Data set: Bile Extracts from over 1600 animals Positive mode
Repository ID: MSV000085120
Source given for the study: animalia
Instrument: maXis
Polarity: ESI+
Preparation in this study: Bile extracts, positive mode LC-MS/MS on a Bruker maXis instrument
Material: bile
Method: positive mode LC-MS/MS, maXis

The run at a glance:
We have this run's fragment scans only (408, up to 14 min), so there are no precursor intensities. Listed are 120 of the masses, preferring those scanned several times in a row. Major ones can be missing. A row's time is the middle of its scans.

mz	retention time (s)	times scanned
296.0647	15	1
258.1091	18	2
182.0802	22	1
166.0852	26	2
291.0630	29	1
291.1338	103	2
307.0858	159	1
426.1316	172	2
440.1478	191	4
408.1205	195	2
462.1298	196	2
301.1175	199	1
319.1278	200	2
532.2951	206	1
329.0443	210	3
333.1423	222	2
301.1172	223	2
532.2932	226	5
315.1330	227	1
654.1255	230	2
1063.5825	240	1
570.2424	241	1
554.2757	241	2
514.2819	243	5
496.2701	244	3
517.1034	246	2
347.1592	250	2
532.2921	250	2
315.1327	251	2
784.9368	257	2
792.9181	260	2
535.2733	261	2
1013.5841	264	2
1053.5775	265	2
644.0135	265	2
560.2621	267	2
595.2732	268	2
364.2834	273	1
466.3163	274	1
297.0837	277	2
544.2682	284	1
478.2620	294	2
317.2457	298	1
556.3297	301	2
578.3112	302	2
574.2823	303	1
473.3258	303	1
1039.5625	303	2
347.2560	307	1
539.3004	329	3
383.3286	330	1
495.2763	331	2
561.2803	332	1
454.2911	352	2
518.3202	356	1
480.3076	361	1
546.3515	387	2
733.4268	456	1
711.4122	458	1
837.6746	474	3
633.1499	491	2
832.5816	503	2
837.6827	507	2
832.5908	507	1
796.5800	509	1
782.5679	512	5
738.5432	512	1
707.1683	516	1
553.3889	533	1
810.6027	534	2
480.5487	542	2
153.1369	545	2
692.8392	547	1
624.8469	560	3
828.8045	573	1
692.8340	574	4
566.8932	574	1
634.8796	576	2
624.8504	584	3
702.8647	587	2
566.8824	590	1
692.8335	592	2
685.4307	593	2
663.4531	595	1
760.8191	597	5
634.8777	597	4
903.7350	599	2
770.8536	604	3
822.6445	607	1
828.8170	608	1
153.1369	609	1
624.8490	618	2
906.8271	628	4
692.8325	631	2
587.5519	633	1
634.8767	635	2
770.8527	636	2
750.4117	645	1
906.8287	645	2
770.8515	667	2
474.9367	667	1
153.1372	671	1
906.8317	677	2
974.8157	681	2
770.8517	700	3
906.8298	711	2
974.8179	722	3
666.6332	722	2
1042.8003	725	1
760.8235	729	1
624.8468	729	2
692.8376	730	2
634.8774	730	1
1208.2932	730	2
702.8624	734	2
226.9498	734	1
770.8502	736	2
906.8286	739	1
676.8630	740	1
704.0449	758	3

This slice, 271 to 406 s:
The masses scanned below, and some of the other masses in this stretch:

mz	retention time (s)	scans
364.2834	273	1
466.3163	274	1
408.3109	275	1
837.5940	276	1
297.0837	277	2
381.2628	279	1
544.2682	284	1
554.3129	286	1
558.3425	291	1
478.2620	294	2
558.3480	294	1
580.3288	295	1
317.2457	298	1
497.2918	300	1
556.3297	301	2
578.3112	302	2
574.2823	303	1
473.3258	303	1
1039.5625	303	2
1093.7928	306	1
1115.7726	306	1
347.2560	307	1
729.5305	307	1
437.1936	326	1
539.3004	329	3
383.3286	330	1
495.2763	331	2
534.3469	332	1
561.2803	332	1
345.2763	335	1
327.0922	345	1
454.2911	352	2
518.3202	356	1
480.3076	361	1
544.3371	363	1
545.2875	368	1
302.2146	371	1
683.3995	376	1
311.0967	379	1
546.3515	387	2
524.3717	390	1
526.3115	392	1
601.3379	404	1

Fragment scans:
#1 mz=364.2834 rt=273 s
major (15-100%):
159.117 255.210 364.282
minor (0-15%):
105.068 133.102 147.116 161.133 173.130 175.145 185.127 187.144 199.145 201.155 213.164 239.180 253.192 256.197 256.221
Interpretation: Ion formula probably C22H38NO3+. (p = 0.80)

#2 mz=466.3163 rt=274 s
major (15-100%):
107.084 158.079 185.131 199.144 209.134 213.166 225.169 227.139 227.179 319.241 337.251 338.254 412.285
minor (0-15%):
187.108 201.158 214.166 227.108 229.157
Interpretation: The ion is C26H44NO6+. (p = 1.00)

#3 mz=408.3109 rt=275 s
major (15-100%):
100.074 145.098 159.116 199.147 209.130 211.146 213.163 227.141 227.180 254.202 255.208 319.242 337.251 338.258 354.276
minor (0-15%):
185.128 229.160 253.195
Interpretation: Ion C24H42NO4+, likely [M+H]+ of C24H41NO4; structure open. (p = 0.88).
Ranked candidates for C24H41NO4 [M+H]+:
- CC(CCC(N)=O)C1CCC2C3C(O)CC4CC(O)CCC4(C)C3CC(O)C12C, p=45%
- CC(CCC(=O)O)C1CCC2C3C(O)CC4CC(N)CCC4(C)C3CC(O)C12C, p=5%
- none of these, p=50%

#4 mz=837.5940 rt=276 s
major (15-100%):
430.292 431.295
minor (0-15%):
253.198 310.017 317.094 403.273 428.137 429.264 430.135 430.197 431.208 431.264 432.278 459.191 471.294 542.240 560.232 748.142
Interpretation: Elutes with scan 3, and together they fit one molecule, C24H41NO4, as [M+H]+ there and [2M+Na]+ here. The ion is then C48H82N2NaO8+.

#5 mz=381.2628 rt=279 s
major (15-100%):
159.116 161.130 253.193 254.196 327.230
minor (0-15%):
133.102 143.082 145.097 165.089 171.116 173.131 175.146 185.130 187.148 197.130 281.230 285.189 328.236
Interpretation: Precursor loses 3 H2O to 327.230. Ion C22H37O5+, likely [M+H]+ of C22H36O5; structure open. (p = 0.86).
Ranked candidates for C22H36O5 [M+H]+:
- Dinorhyocholic acid, CC(C(=O)O)C1CCC2C3C(O)C(O)C4CC(O)CCC4(C)C3CCC12C, p=28%
- Dinoravicholic acid, CC(C(=O)O)C1C(O)CC2C3C(O)CC4CC(O)CCC4(C)C3CCC21C, p=7%
- none of these, p=65%

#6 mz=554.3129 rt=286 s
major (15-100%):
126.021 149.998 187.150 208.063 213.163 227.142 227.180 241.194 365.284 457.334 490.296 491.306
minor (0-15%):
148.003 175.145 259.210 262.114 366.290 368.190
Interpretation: Precursor loses CH2O2 + H2O to 490.296. Ion formula probably C29H48NO7S+. A better scan would help confirm this. (p = 0.85)

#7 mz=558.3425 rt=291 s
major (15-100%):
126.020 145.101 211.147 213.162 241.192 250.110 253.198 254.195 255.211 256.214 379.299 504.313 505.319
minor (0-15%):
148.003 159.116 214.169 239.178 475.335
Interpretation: Precursor loses 3 H2O to 504.313. [M+H]+ of C29H51NO7S; a weak lead is CC(CCCC(C)C1CCC2C3C(O)CC4CC(O)CCC4(C)C3CC(O)C12C)C(=O)NCCS(=O)(=O)O or something close to it. (p = 0.51). Class: Steroids and steroid derivatives.
Ranked candidates for C29H51NO7S [M+H]+:
- CC(CCCC(C)C1CCC2C3C(O)CC4CC(O)CCC4(C)C3CC(O)C12C)C(=O)NCCS(=O)(=O)O, p=27%
- CC(CCCC(C)C1C(O)CC2C3C(O)CC4CC(O)CCC4(C)C3CCC21C)C(=O)NCCS(=O)(=O)O (in silico), p=6%
- CC(CCCC(C)C1CCC2C3C(O)CC4CC(O)CC(O)C4(C)C3CCC12C)C(=O)NCCS(=O)(=O)O, p=5%
- none of these, p=62%

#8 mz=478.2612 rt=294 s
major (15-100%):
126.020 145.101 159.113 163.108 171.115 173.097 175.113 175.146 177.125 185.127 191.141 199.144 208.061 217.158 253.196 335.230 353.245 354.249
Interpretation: Ion C26H40NO5S+, likely [M+H]+ of C26H39NO5S; structure open. (p = 0.88).
Ranked candidates:
- CC(CCC(=O)NCCS(=O)(=O)O)C1CCC2C3C=CC4=CC(=O)CCC4(C)C3CCC12C as [M+H]+ (in silico), p=17%
- CC(CCC(=O)NCCS(=O)(=O)O)C1CCC2C3C(O)CC4=CC(=O)CCC4(C)C3CCC12C as [M+H-H2O]+, p=6%
- none of these, p=77%

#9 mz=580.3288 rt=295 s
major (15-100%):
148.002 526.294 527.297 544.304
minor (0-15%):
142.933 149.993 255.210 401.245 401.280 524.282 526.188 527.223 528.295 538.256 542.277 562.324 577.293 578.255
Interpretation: Appears at about the same time as scan 7, and the two masses fit one molecule, C29H51NO7S, as [M+H]+ there and [M+Na]+ here. The ion is then C29H51NNaO7S+.
Ranked candidates for C29H51NO7S [M+Na]+:
- CC(CCCC(C)C1CCC2C3C(O)CC4CC(O)CCC4(C)C3CC(O)C12C)C(=O)NCCS(=O)(=O)O, p=10%
- none of these, p=90%

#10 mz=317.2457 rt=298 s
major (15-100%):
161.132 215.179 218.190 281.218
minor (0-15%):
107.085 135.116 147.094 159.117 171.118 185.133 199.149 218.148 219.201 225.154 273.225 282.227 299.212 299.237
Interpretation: Precursor loses H2O to 299.237. Ion formula probably C21H33O2+. Some main peaks are unassigned, so the spectrum may be mixed.

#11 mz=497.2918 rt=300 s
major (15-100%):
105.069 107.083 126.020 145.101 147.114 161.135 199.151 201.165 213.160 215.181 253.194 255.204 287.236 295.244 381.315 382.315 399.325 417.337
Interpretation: Precursor loses SO3 to 417.337. Likely CC(CCCC(C)(O)COS(=O)(=O)O)C1CCC2C3C(O)CC4CC(O)CCC4(C)C3CC(O)C12C or a close isomer (C27H48O8S, [M+H-2H2O]+). (p = 0.77)

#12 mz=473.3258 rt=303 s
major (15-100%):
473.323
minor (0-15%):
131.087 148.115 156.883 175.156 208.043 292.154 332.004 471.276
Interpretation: Ion formula probably C27H46NaO5+. A better scan would help confirm this.

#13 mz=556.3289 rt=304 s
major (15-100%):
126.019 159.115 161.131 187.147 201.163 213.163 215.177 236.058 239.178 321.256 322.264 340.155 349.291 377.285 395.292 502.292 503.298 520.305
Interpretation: The ion is C29H50NO7S+. (p = 1.00) Class: Steroids and steroid derivatives.

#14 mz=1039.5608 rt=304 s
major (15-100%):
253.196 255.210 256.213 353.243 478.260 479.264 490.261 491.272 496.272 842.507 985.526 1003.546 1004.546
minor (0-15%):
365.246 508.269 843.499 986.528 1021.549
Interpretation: Precursor loses H2O to 1021.549, 2 H2O to 1003.546, 3 H2O to 985.526.

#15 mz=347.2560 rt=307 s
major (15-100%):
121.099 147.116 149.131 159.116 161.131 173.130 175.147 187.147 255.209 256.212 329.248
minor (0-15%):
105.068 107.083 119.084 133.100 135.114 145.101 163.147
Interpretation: The ion is C22H35O3+. (p = 1.00)

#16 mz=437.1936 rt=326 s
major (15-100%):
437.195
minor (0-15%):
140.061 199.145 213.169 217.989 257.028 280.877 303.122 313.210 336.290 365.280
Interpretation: Ion formula probably C24H30NaO6+. A better scan would help confirm this.

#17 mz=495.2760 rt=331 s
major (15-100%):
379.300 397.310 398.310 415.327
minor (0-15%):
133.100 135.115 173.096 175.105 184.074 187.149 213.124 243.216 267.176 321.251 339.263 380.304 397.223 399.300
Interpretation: Ion formula probably C27H43O6S+. (p = 0.54) Class: Steroids and steroid derivatives.

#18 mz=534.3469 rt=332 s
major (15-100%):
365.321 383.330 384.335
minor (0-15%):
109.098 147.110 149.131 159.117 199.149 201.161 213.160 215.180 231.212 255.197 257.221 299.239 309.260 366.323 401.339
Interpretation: Ion C27H52NO7S+, likely [M+NH4]+ of C27H48O7S; structure open. A better scan would help confirm this. (p = 0.90)

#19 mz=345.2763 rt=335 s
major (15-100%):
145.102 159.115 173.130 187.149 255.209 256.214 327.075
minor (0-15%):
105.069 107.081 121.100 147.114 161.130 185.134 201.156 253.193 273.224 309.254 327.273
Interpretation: Precursor loses 2 H2O to 309.254. The ion is C23H37O2+. A better scan would help confirm this.

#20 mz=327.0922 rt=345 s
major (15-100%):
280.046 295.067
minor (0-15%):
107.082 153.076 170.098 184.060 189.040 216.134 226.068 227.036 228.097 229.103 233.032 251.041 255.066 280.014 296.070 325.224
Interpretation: Precursor loses CH4O to 295.067. Ion C15H14F3N2O3+, likely [M+H]+ of C15H13F3N2O3; structure open. (p = 0.72).
Ranked candidates for C15H13F3N2O3 [M+H]+:
- COC(=O)c1cccnc1Nc1ccc(OC)c(C(F)(F)F)c1, p=46%
- none of these, p=54%

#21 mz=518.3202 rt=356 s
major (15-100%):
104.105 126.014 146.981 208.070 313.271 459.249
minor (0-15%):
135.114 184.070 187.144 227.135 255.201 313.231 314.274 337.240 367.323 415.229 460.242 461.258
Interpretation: Precursor loses C3H9N to 459.249. Likely the lipid LPC 16:0 (C24H50NO7P, [M+Na]+). (p = 0.90)

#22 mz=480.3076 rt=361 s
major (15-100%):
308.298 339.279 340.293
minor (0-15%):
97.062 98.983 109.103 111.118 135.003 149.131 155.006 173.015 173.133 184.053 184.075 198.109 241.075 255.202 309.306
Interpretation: Ion C23H47NO7P+, likely [M+H]+ of C23H46NO7P; structure open. (p = 0.92) Class: Glycerophospholipids. A better scan would help confirm this.

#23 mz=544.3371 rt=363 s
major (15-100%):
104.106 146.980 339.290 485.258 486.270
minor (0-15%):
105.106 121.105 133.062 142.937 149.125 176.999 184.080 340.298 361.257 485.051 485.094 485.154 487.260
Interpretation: The ion is C26H52NNaO7P+.

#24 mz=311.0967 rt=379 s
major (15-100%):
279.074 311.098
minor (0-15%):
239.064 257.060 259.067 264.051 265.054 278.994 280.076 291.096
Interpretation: Tentatively COC(=O)c1cccnc1Nc1cccc(C(F)(F)F)c1C (C15H13F3N2O2, [M+H]+). (p = 0.70).
Ranked candidates for C15H13F3N2O2 [M+H]+:
- COC(=O)c1cccnc1Nc1cccc(C(F)(F)F)c1C, p=70%
- none of these, p=30%

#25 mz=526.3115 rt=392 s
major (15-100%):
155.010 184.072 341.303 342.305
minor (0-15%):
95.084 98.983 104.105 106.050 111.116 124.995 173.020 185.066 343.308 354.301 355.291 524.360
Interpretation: Tentatively the lipid LPS 18:0 (C24H48NO9P, [M+H]+). (p = 0.57)

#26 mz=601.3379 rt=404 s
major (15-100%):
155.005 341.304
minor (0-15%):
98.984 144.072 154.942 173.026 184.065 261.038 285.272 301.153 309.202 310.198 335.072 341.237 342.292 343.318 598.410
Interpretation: Likely the lipid LPI 18:0 (C27H53O12P, [M+H]+). A better scan would help confirm this. (p = 0.71)

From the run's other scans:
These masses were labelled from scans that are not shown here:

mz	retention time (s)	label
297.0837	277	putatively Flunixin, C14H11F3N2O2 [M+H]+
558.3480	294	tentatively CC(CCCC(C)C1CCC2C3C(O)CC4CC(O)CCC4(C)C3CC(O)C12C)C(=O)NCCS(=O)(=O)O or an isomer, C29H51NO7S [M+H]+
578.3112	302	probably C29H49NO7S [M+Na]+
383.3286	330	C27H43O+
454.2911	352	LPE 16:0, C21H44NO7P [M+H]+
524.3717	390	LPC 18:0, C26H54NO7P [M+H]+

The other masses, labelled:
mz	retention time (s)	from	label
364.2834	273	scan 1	tentatively C22H38NO3+
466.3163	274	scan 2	C26H44NO6+
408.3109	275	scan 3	probably C24H41NO4 [M+H]+
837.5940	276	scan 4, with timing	probably [2M+Na]+ of the molecule that gives 408.3109 (C24H41NO4)
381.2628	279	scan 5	probably C22H36O5 [M+H]+
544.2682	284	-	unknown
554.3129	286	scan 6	tentatively C29H48NO7S+
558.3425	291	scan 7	tentatively CC(CCCC(C)C1CCC2C3C(O)CC4CC(O)CCC4(C)C3CC(O)C12C)C(=O)NCCS(=O)(=O)O or an isomer, C29H51NO7S [M+H]+
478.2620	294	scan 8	probably C26H39NO5S [M+H]+
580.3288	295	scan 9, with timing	probably [M+Na]+ of the molecule that gives 558.3425 (C29H51NO7S)
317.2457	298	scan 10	tentatively C21H33O2+ (the spectrum may be mixed)
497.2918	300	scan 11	likely CC(CCCC(C)(O)COS(=O)(=O)O)C1CCC2C3C(O)CC4CC(O)CCC4(C)C3CC(O)C12C or an isomer, C27H48O8S [M+H-2H2O]+
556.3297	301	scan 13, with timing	probably [M+H]+ of the molecule that gives 578.3112 (C29H49NO7S)
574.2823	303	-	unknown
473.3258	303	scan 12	tentatively C27H46NaO5+
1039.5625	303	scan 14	unknown
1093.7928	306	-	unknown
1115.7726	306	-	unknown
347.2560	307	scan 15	C22H35O3+
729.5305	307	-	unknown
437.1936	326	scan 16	tentatively C24H30NaO6+
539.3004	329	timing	probably [M+Na]+ of the molecule that gives 534.3469 (C27H48O7S)
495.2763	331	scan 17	tentatively C27H43O6S+
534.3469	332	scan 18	probably C27H48O7S [M+NH4]+
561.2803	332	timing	probably [M+2Na-H]+ of the molecule that gives 534.3469 (C27H48O7S)
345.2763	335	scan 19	probably C23H37O2+
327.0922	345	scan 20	probably C15H13F3N2O3 [M+H]+
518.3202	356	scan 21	likely LPC 16:0, C24H50NO7P [M+Na]+
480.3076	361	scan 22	probably C23H46NO7P [M+H]+
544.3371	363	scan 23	probably C26H52NNaO7P+
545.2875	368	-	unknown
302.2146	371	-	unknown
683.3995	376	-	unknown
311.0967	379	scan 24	tentatively COC(=O)c1cccnc1Nc1cccc(C(F)(F)F)c1C, C15H13F3N2O2 [M+H]+
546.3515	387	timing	probably [M+Na]+ of the molecule that gives 524.3717 (LPC 18:0)
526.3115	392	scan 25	tentatively LPS 18:0, C24H48NO9P [M+H]+
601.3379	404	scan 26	likely LPI 18:0, C27H53O12P [M+H]+

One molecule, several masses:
- At 275 s, 2 masses probably come from one molecule, C24H41NO4: 408.3109 [M+H]+ and 837.5940 [2M+Na]+.
- At 291 s, 2 masses probably come from one molecule, tentatively CC(CCCC(C)C1CCC2C3C(O)CC4CC(O)CCC4(C)C3CC(O)C12C)C(=O)NCCS(=O)(=O)O or an isomer (C29H51NO7S): 558.3425 [M+H]+ and 580.3288 [M+Na]+.
- At 302 s, 2 masses probably come from one molecule, C29H49NO7S: 578.3112 [M+Na]+ and 556.3297 [M+H]+.
- At 332 s, 3 masses probably come from one molecule, C27H48O7S: 534.3469 [M+NH4]+, 539.3004 [M+Na]+ and 561.2803 [M+2Na-H]+.
- At 390 s, 2 masses probably come from one molecule, LPC 18:0 (C26H54NO7P): 524.3717 [M+H]+ and 546.3515 [M+Na]+.